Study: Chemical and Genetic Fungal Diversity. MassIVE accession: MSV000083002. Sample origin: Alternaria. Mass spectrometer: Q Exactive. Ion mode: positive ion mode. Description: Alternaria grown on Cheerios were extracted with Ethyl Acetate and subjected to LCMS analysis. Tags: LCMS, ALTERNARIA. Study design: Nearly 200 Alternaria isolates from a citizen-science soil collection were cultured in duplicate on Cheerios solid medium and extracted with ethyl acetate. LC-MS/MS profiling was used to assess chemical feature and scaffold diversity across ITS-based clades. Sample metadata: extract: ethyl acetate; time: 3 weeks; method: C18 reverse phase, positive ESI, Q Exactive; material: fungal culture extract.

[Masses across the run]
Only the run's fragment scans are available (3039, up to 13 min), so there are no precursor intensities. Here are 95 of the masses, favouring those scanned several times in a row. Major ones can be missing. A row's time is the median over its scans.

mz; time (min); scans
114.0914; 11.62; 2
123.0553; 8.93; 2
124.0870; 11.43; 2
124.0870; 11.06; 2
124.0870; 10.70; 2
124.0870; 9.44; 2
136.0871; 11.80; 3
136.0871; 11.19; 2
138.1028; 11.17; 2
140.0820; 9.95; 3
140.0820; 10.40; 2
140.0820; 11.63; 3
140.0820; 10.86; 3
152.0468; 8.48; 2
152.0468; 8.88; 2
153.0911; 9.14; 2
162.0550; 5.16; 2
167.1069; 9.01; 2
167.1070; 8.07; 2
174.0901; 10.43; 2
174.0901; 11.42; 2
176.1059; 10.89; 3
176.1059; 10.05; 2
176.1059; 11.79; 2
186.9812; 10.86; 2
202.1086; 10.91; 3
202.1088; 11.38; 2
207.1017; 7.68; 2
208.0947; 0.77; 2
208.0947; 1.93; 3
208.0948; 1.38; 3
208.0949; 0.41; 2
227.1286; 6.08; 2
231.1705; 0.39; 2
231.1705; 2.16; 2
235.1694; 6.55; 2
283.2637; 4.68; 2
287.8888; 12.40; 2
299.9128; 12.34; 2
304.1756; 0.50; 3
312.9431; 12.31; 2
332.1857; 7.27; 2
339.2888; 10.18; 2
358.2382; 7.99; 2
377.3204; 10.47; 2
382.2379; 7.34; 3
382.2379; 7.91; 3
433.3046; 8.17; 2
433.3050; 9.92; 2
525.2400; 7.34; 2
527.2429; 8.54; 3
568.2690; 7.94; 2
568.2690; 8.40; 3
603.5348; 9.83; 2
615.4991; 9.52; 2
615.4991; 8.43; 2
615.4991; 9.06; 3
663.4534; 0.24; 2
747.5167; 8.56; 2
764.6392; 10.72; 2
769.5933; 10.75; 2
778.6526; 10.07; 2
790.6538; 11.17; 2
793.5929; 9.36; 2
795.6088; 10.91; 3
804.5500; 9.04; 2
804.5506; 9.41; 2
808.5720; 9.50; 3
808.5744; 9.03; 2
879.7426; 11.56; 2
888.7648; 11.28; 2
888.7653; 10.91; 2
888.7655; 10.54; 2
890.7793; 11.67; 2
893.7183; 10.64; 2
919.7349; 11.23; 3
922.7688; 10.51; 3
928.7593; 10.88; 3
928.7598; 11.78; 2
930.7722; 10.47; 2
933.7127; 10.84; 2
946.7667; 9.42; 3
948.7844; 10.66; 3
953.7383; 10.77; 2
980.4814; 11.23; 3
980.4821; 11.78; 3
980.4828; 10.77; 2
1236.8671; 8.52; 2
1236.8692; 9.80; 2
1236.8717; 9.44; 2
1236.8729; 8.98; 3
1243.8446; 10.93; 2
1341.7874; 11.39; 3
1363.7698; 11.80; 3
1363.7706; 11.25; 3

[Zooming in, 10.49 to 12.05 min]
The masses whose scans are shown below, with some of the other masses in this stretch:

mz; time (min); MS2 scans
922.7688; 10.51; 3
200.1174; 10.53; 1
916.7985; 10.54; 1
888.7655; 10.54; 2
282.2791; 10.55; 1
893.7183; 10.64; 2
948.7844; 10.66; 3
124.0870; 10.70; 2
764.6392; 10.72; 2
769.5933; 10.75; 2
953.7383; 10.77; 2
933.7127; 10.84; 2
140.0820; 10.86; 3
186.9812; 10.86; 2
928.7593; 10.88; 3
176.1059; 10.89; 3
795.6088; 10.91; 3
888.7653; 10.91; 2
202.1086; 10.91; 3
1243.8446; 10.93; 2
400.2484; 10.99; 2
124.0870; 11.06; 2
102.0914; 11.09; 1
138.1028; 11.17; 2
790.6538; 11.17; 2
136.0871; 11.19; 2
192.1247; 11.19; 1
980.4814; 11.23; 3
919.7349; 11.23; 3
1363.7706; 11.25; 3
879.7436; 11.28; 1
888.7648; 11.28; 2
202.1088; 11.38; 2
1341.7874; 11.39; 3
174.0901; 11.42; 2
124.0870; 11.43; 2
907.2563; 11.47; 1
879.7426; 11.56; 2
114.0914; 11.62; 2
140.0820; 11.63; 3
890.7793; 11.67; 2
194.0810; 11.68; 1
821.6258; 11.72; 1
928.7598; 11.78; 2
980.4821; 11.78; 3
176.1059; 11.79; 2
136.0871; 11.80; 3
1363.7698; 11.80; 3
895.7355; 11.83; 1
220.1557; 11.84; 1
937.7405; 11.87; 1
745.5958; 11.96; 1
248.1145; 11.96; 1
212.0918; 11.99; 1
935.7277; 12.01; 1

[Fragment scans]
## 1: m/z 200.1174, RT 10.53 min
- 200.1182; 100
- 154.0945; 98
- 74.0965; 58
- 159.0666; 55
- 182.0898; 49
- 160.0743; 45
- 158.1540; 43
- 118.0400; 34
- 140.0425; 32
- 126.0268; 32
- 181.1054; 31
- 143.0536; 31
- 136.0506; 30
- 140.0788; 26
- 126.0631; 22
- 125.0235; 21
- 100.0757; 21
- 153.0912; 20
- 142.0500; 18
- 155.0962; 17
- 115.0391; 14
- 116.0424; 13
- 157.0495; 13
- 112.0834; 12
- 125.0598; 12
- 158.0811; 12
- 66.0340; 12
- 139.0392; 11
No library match. No formula scored well. Fragments with one fitting formula: 158.0811 C7H12NO3+, 153.0912 C9H13O2+, 142.0500 C6H8NO3+, 125.0598 C7H9O2+, 118.0400 C6H4N3+, 74.0965 C4H12N+, 66.0340 C4H4N+.

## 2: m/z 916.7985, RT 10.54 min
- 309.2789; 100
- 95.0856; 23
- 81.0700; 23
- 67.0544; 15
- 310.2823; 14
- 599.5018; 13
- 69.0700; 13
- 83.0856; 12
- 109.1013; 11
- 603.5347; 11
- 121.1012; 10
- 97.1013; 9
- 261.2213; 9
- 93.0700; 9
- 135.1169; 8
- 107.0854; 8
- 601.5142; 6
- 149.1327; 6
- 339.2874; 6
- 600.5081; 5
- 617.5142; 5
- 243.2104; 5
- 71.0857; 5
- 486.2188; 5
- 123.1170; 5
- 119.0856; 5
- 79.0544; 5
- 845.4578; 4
Ion formula probably C57H106NO7+.
Peak assignments:
  m/z 617.5142 C39H69O5+
  m/z 603.5347 C39H71O4+
  m/z 599.5018 C39H67O4+
  m/z 309.2789 C20H37O2+
  m/z 261.2213 C18H29O+
  m/z 243.2104 C18H27+
  m/z 149.1327 C11H17+
  m/z 135.1169 C10H15+
  m/z 123.1170 C9H15+
  m/z 121.1012 C9H13+
  m/z 119.0856 C9H11+
  m/z 109.1013 C8H13+
  m/z 107.0854 C8H11+
  m/z 97.1013 C7H13+
  m/z 95.0856 C7H11+
  m/z 93.0700 C7H9+
  m/z 83.0856 C6H11+
  m/z 81.0700 C6H9+
  m/z 79.0544 C6H7+
  m/z 71.0857 C5H11+
  m/z 69.0700 C5H9+
  m/z 67.0544 C5H7+

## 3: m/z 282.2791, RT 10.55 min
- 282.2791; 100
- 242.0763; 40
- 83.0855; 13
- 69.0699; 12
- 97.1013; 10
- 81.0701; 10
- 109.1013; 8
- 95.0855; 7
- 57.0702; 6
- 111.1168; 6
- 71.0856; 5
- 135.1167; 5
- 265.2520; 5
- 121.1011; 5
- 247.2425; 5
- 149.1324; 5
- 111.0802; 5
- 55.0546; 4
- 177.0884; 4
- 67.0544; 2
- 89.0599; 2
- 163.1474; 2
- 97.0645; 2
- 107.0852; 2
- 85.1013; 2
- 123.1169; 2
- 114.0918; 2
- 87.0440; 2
Ion formula C18H36NO+; adduct and structure open. Class: Fatty Acyls.
Peak assignments:
  m/z 282.2791 precursor
  m/z 265.2520 C18H33O+ loss of NH3
  m/z 247.2425 C18H31+ loss of H2O + NH3
  m/z 149.1324 C11H17+
  m/z 135.1167 C10H15+
  m/z 123.1169 C9H15+
  m/z 121.1011 C9H13+
  m/z 114.0918 C6H12NO+
  m/z 111.1168 C8H15+
  m/z 111.0802 C7H11O+
  m/z 109.1013 C8H13+
  m/z 107.0852 C8H11+
  m/z 97.1013 C7H13+
  m/z 97.0645 C6H9O+
  m/z 95.0855 C7H11+
  m/z 85.1013 C6H13+
  m/z 83.0855 C6H11+
  m/z 81.0701 C6H9+
  m/z 71.0856 C5H11+
  m/z 69.0699 C5H9+
  m/z 67.0544 C5H7+
  m/z 57.0702 C4H9+
  m/z 55.0546 C4H7+

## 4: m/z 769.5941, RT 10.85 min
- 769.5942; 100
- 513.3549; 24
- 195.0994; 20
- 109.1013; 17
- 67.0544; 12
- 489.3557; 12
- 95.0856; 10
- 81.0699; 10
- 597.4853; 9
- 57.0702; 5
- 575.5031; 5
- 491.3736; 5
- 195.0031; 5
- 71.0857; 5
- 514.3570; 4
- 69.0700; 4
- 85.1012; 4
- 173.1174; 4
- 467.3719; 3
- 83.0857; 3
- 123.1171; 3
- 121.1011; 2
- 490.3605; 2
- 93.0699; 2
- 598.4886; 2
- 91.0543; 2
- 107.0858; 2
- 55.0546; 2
Ion formula probably C46H82NaO7+.
Peak assignments:
  m/z 769.5942 precursor
  m/z 597.4853 C37H66NaO4+
  m/z 513.3549 C30H50NaO5+
  m/z 491.3736 C30H51O5+
  m/z 489.3557 C28H50NaO5+
  m/z 195.0994 C9H16NaO3+
  m/z 173.1174 C9H17O3+
  m/z 123.1171 C9H15+
  m/z 121.1011 C9H13+
  m/z 109.1013 C8H13+
  m/z 107.0858 C8H11+
  m/z 95.0856 C7H11+
  m/z 93.0699 C7H9+
  m/z 91.0543 C7H7+
  m/z 85.1012 C6H13+
  m/z 83.0857 C6H11+
  m/z 81.0699 C6H9+
  m/z 71.0857 C5H11+
  m/z 69.0700 C5H9+
  m/z 67.0544 C5H7+
  m/z 57.0702 C4H9+
  m/z 55.0546 C4H7+

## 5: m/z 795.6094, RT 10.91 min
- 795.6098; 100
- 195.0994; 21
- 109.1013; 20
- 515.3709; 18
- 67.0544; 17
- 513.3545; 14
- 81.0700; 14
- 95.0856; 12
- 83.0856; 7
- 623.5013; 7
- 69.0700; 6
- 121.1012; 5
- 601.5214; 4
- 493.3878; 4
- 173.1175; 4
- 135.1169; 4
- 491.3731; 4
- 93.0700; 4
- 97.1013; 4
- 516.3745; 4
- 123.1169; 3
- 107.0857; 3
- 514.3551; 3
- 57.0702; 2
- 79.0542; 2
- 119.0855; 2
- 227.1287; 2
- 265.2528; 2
Ion formula probably C48H84NaO7+.
Peak assignments:
  m/z 795.6098 precursor
  m/z 623.5013 C39H68NaO4+
  m/z 601.5214 C39H69O4+
  m/z 515.3709 C30H52NaO5+
  m/z 513.3545 C30H50NaO5+
  m/z 491.3731 C30H51O5+
  m/z 265.2528 C18H33O+
  m/z 227.1287 C12H19O4+
  m/z 195.0994 C9H16NaO3+
  m/z 173.1175 C9H17O3+
  m/z 135.1169 C10H15+
  m/z 123.1169 C9H15+
  m/z 121.1012 C9H13+
  m/z 119.0855 C9H11+
  m/z 109.1013 C8H13+
  m/z 107.0857 C8H11+
  m/z 97.1013 C7H13+
  m/z 95.0856 C7H11+
  m/z 93.0700 C7H9+
  m/z 83.0856 C6H11+
  m/z 81.0700 C6H9+
  m/z 79.0542 C6H7+
  m/z 69.0700 C5H9+
  m/z 67.0544 C5H7+
  m/z 57.0702 C4H9+

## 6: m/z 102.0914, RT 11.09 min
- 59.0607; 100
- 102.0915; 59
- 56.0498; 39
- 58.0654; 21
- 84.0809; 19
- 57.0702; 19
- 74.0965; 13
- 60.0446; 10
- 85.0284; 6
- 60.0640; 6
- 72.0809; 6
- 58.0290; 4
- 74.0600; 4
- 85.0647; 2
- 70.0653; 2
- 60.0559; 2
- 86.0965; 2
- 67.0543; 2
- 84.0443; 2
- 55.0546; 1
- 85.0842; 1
Ion formula C5H12NO+; adduct and structure open.
Peak assignments:
  m/z 102.0915 precursor
  m/z 84.0809 C5H10N+ loss of H2O
  m/z 74.0965 C4H12N+ loss of CO
  m/z 72.0809 C4H10N+ loss of CH2O
  m/z 60.0446 C2H6NO+ loss of C3H6
  m/z 58.0654 C3H8N+ loss of C2H4O
  m/z 58.0290 C2H4NO+ loss of C3H8
  m/z 57.0702 C4H9+ loss of CH3NO
  m/z 56.0498 C3H6N+ loss of C2H6O

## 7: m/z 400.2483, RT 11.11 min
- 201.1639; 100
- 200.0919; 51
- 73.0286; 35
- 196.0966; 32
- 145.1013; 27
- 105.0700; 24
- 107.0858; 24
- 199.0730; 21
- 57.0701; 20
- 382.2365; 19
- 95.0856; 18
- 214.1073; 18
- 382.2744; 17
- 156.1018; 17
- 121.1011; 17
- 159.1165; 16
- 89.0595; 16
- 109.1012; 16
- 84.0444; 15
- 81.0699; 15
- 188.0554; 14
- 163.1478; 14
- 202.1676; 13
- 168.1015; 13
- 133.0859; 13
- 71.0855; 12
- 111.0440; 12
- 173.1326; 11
C24H34NO4+; most likely C24H33NO4 as [M+H]+. No structure assigned.
Peak assignments:
  m/z 382.2365 C24H32NO3+ loss of H2O
  m/z 214.1073 C10H16NO4+
  m/z 201.1639 C15H21+
  m/z 200.0919 C9H14NO4+
  m/z 196.0966 C10H14NO3+
  m/z 173.1326 C13H17+
  m/z 168.1015 C9H14NO2+
  m/z 163.1478 C12H19+
  m/z 159.1165 C12H15+
  m/z 156.1018 C8H14NO2+
  m/z 145.1013 C11H13+
  m/z 121.1011 C9H13+
  m/z 111.0440 C6H7O2+
  m/z 109.1012 C8H13+
  m/z 107.0858 C8H11+
  m/z 105.0700 C8H9+
  m/z 95.0856 C7H11+
  m/z 84.0444 C4H6NO+
  m/z 81.0699 C6H9+
  m/z 73.0286 C3H5O2+
  m/z 71.0855 C5H11+
  m/z 57.0701 C4H9+

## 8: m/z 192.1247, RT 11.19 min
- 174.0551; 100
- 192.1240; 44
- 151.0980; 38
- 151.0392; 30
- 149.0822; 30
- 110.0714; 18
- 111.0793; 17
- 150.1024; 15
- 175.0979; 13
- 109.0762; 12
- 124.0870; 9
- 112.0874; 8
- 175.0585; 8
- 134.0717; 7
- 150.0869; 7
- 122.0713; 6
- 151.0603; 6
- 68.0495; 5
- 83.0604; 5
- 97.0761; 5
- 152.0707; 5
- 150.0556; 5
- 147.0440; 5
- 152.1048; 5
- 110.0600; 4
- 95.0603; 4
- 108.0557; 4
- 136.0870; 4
Ion formula probably C9H14N5+.
Peak assignments:
  m/z 192.1240 precursor
  m/z 175.0979 C9H11N4+ loss of NH3
  m/z 151.0980 C7H11N4+ loss of C2H3N
  m/z 150.1024 C8H12N3+ loss of CH2N2
  m/z 149.0822 C7H9N4+ loss of C2H5N
  m/z 136.0870 C7H10N3+ loss of C2H4N2
  m/z 134.0717 C7H8N3+ loss of C2H6N2
  m/z 124.0870 C6H10N3+ loss of C3H4N2
  m/z 122.0713 C6H8N3+ loss of C3H6N2
  m/z 112.0874 C5H10N3+ loss of C4H4N2
  m/z 110.0714 C5H8N3+ loss of C4H6N2
  m/z 109.0762 C6H9N2+ loss of C3H5N3
  m/z 108.0557 C5H6N3+ loss of C4H8N2
  m/z 97.0761 C5H9N2+ loss of C4H5N3
  m/z 95.0603 C5H7N2+ loss of C4H7N3
  m/z 83.0604 C4H7N2+
  m/z 68.0495 C4H6N+

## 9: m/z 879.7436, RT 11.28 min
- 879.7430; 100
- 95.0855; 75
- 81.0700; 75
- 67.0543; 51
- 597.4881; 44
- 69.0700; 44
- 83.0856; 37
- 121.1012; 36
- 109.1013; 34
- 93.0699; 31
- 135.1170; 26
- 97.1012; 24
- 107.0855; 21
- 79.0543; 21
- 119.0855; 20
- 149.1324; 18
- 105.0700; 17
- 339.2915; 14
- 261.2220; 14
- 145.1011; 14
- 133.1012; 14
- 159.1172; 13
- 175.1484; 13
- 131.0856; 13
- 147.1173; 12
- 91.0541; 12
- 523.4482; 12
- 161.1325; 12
C55H100NaO6+; most likely C55H100O6 as [M+Na]+. No structure assigned.
Peak assignments:
  m/z 879.7430 precursor
  m/z 597.4881 C39H65O4+
  m/z 523.4482 C34H60NaO2+
  m/z 261.2220 C18H29O+
  m/z 175.1484 C13H19+
  m/z 161.1325 C12H17+
  m/z 159.1172 C12H15+
  m/z 149.1324 C11H17+
  m/z 147.1173 C11H15+
  m/z 145.1011 C11H13+
  m/z 135.1170 C10H15+
  m/z 133.1012 C10H13+
  m/z 131.0856 C10H11+
  m/z 121.1012 C9H13+
  m/z 119.0855 C9H11+
  m/z 109.1013 C8H13+
  m/z 107.0855 C8H11+
  m/z 105.0700 C8H9+
  m/z 97.1012 C7H13+
  m/z 95.0855 C7H11+
  m/z 93.0699 C7H9+
  m/z 91.0541 C7H7+
  m/z 83.0856 C6H11+
  m/z 81.0700 C6H9+
  m/z 79.0543 C6H7+
  m/z 69.0700 C5H9+
  m/z 67.0543 C5H7+

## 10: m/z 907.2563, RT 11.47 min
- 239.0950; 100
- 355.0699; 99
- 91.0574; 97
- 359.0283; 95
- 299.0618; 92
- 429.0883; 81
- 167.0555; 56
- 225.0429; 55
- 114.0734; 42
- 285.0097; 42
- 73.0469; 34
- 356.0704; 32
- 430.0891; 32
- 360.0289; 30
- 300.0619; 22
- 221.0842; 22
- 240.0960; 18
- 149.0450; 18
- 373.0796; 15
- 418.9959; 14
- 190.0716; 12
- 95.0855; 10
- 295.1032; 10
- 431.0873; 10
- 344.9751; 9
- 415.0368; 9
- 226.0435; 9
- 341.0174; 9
Reads as siloxane background ion.

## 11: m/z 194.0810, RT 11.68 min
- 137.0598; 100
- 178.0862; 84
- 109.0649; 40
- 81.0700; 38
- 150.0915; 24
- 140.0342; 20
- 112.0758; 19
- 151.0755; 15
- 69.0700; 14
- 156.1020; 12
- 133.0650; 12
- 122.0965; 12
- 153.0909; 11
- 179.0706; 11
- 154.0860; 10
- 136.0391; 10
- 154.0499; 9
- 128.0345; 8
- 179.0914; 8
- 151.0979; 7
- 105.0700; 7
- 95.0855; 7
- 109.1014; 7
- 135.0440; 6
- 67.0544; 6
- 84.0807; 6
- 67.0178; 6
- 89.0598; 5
Ion formula probably C10H12NO3+.
Peak assignments:
  m/z 154.0499 C7H8NO3+ loss of C3H4
  m/z 151.0755 C9H11O2+ loss of HNCO
  m/z 150.0915 C9H12NO+ loss of CO2
  m/z 140.0342 C6H6NO3+ loss of C4H6
  m/z 137.0598 C8H9O2+ loss of C2H3NO
  m/z 136.0391 C7H6NO2+ loss of C3H6O
  m/z 135.0440 C8H7O2+ loss of C2H5NO
  m/z 133.0650 C9H9O+ loss of CH3NO2
  m/z 128.0345 C5H6NO3+ loss of C5H6
  m/z 122.0965 C8H12N+ loss of C2O3
  m/z 112.0758 C6H10NO+ loss of C4H2O2
  m/z 109.0649 C7H9O+ loss of C3H3NO2
  m/z 105.0700 C8H9+ loss of C2H3NO3
  m/z 95.0855 C7H11+ loss of C3HNO3
  m/z 89.0598 C4H9O2+
  m/z 81.0700 C6H9+
  m/z 69.0700 C5H9+
  m/z 67.0544 C5H7+
  m/z 67.0178 C4H3O+

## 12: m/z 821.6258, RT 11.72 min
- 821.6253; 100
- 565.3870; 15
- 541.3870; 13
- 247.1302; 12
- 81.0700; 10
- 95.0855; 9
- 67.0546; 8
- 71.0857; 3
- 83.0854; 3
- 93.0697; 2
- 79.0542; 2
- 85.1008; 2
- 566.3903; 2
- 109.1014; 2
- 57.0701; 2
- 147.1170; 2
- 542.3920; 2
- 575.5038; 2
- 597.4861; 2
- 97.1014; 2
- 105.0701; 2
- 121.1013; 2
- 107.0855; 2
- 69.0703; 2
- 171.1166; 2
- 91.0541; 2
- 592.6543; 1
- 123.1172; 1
Ion formula probably C50H86NaO7+. This ion alone may not settle the call.
Peak assignments:
  m/z 821.6253 precursor
  m/z 575.5038 C37H67O4+
  m/z 565.3870 C34H54NaO5+
  m/z 541.3870 C32H54NaO5+
  m/z 247.1302 C13H20NaO3+
  m/z 171.1166 C13H15+
  m/z 147.1170 C11H15+
  m/z 123.1172 C9H15+
  m/z 121.1013 C9H13+
  m/z 109.1014 C8H13+
  m/z 107.0855 C8H11+
  m/z 105.0701 C8H9+
  m/z 97.1014 C7H13+
  m/z 95.0855 C7H11+
  m/z 93.0697 C7H9+
  m/z 91.0541 C7H7+
  m/z 85.1008 C6H13+
  m/z 83.0854 C6H11+
  m/z 81.0700 C6H9+
  m/z 79.0542 C6H7+
  m/z 71.0857 C5H11+
  m/z 69.0703 C5H9+
  m/z 67.0546 C5H7+
  m/z 57.0701 C4H9+

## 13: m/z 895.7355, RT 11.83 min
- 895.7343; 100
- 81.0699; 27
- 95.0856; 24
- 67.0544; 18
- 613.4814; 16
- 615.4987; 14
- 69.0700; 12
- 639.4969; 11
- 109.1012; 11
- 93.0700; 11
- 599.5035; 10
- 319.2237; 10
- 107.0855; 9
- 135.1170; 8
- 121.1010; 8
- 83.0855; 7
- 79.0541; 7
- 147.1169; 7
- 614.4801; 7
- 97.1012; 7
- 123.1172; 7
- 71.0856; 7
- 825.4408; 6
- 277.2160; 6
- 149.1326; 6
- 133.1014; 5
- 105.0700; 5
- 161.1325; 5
Ion formula probably C55H100NaO7+.
Peak assignments:
  m/z 895.7343 precursor
  m/z 639.4969 C39H68NaO5+
  m/z 615.4987 C39H67O5+
  m/z 599.5035 C39H67O4+
  m/z 319.2237 C18H32NaO3+
  m/z 277.2160 C18H29O2+
  m/z 161.1325 C12H17+
  m/z 149.1326 C11H17+
  m/z 147.1169 C11H15+
  m/z 135.1170 C10H15+
  m/z 133.1014 C10H13+
  m/z 123.1172 C9H15+
  m/z 121.1010 C9H13+
  m/z 109.1012 C8H13+
  m/z 107.0855 C8H11+
  m/z 105.0700 C8H9+
  m/z 97.1012 C7H13+
  m/z 95.0856 C7H11+
  m/z 93.0700 C7H9+
  m/z 83.0855 C6H11+
  m/z 81.0699 C6H9+
  m/z 79.0541 C6H7+
  m/z 71.0856 C5H11+
  m/z 69.0700 C5H9+
  m/z 67.0544 C5H7+

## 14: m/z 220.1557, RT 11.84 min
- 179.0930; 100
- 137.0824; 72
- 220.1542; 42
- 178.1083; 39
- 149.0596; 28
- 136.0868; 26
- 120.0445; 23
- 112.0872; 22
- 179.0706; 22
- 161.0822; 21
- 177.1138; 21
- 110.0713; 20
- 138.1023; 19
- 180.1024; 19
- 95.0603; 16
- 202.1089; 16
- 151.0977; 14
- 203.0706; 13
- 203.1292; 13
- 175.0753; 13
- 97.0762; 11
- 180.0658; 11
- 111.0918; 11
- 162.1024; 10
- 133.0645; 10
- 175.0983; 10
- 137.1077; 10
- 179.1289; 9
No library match. No formula scored well. Neutral losses: NH3 to 203.1292, C3H6 to 178.1083, C3H9N to 161.0822. Fragments with one fitting formula: 162.1024 C9H12N3+, 161.0822 C8H9N4+, 151.0977 C7H11N4+, 138.1023 C7H12N3+, 137.1077 C8H13N2+, 137.0824 C6H9N4+, 136.0868 C7H10N3+, 112.0872 C5H10N3+, 111.0918 C6H11N2+, 110.0713 C5H8N3+, 97.0762 C5H9N2+, 95.0603 C5H7N2+. Often a marker: 110.0713 (histidine immonium); isomers are possible.

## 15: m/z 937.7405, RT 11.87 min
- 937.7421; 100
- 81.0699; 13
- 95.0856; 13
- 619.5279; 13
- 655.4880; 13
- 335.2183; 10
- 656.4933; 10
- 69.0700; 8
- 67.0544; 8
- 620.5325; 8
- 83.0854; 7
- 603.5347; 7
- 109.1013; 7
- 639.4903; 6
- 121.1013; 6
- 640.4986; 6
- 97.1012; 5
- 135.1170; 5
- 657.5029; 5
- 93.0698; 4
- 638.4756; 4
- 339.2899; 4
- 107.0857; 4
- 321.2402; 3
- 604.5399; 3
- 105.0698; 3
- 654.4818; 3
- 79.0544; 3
Ion formula probably C57H100NaO8+.

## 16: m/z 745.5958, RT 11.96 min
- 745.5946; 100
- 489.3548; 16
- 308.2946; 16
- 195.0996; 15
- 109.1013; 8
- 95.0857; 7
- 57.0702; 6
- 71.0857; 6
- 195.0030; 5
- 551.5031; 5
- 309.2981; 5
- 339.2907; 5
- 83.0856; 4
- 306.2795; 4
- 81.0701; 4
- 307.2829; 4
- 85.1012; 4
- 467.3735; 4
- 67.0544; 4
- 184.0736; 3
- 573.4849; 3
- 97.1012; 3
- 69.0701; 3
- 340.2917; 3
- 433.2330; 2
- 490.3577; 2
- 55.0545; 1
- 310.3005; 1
C44H82NaO7+; most likely C44H82O7 as [M+Na]+. No structure assigned. Class: Glycerolipids. This ion alone may not settle the call.
Peak assignments:
  m/z 745.5946 precursor
  m/z 573.4849 C35H66NaO4+
  m/z 489.3548 C28H50NaO5+
  m/z 467.3735 C28H51O5+
  m/z 339.2907 C21H39O3+
  m/z 195.0996 C9H16NaO3+
  m/z 109.1013 C8H13+
  m/z 97.1012 C7H13+
  m/z 95.0857 C7H11+
  m/z 85.1012 C6H13+
  m/z 83.0856 C6H11+
  m/z 81.0701 C6H9+
  m/z 71.0857 C5H11+
  m/z 69.0701 C5H9+
  m/z 67.0544 C5H7+
  m/z 57.0702 C4H9+
  m/z 55.0545 C4H7+

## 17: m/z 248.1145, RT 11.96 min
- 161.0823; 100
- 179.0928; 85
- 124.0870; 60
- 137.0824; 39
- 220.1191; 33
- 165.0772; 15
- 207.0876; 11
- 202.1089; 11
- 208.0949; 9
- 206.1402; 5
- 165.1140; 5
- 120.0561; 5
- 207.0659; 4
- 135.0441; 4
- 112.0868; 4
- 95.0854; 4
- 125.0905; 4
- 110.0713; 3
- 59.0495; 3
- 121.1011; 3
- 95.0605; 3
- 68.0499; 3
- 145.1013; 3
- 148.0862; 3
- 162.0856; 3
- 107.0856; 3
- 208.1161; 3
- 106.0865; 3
Ion formula probably C11H14N5O2+.
Peak assignments:
  m/z 220.1191 C10H14N5O+ loss of CO
  m/z 207.0876 C9H11N4O2+ loss of C2H3N
  m/z 202.1089 C10H12N5+ loss of CH2O2
  m/z 179.0928 C8H11N4O+ loss of C3H3NO
  m/z 165.1140 C8H13N4+ loss of C3HNO2
  m/z 165.0772 C7H9N4O+ loss of C4H5NO
  m/z 161.0823 C8H9N4+ loss of C3H5NO2
  m/z 137.0824 C6H9N4+
  m/z 135.0441 C8H7O2+
  m/z 124.0870 C6H10N3+
  m/z 120.0561 C6H6N3+

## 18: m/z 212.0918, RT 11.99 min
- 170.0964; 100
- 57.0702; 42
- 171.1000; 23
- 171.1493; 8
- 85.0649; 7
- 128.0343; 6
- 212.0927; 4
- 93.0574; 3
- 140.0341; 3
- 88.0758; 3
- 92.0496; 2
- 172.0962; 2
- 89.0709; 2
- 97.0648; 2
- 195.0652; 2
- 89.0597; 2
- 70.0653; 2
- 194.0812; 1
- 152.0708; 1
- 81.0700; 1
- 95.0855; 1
Ion formula C10H14NO4+; adduct and structure open. Much of the strong signal is not assigned to this ion.

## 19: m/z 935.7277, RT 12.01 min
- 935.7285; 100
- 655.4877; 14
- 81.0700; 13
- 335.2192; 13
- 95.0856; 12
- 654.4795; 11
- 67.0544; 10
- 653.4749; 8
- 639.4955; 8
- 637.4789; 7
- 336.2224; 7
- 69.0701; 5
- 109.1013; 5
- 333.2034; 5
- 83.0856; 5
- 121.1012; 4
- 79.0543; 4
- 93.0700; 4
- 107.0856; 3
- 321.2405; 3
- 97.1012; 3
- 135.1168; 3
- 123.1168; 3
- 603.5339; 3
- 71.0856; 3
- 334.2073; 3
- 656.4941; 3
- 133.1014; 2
Ion formula probably C57H100NaO8+.
Peak assignments:
  m/z 935.7285 precursor
  m/z 653.4749 C39H66NaO6+
  m/z 639.4955 C39H68NaO5+
  m/z 637.4789 C39H66NaO5+
  m/z 335.2192 C18H32NaO4+
  m/z 333.2034 C18H30NaO4+
  m/z 321.2405 C18H34NaO3+
  m/z 135.1168 C10H15+
  m/z 133.1014 C10H13+
  m/z 123.1168 C9H15+
  m/z 121.1012 C9H13+
  m/z 109.1013 C8H13+
  m/z 107.0856 C8H11+
  m/z 97.1012 C7H13+
  m/z 95.0856 C7H11+
  m/z 93.0700 C7H9+
  m/z 83.0856 C6H11+
  m/z 81.0700 C6H9+
  m/z 79.0543 C6H7+
  m/z 71.0856 C5H11+
  m/z 69.0701 C5H9+
  m/z 67.0544 C5H7+

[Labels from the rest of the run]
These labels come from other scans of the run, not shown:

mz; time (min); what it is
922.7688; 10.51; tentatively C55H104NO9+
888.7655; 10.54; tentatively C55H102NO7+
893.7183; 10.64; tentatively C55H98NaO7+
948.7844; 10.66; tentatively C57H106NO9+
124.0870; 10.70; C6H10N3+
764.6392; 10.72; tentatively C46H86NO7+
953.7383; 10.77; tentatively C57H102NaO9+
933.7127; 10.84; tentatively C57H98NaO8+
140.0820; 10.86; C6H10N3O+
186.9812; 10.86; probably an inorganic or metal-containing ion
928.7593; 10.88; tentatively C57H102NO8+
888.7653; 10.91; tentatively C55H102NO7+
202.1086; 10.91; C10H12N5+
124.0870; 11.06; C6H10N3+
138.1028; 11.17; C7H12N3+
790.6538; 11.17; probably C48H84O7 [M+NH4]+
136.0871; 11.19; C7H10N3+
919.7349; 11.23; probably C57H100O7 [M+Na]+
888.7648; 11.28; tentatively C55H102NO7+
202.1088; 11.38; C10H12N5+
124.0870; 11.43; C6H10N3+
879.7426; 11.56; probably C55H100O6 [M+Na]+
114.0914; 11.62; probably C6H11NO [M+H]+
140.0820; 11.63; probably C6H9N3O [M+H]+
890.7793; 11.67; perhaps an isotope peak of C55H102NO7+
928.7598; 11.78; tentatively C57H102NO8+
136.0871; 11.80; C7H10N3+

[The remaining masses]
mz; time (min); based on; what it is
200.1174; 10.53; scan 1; not assigned
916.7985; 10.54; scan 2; tentatively C57H106NO7+
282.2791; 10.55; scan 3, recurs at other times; C18H36NO+ (perhaps background, or a peak's tail)
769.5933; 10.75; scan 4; tentatively C46H82NaO7+
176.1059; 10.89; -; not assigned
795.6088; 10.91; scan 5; tentatively C48H84NaO7+
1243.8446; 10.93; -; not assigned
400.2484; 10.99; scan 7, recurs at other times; probably C24H33NO4 [M+H]+ (perhaps background, or a peak's tail)
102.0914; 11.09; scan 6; C5H12NO+
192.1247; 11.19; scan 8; tentatively C9H14N5+
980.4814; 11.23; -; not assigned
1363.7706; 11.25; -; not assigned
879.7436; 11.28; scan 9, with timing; probably C55H100O6 [M+Na]+, though it may just be [M+H-H2O]+ of the molecule that gives 919.7349 (C57H100O7)
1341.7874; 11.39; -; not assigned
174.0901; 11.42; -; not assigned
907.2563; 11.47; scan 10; probably a siloxane background ion
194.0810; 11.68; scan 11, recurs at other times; tentatively C10H12NO3+ (perhaps background, or a peak's tail)
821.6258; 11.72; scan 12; tentatively C50H86NaO7+
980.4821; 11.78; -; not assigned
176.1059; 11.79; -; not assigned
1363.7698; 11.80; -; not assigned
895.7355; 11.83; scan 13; tentatively C55H100NaO7+
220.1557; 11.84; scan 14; not assigned
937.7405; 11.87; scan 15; perhaps an isotope peak of C57H100NaO8+
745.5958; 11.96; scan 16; probably C44H82O7 [M+Na]+
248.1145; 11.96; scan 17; tentatively C11H14N5O2+
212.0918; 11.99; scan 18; probably C10H14NO4+ (the spectrum may be mixed)
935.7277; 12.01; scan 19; tentatively C57H100NaO8+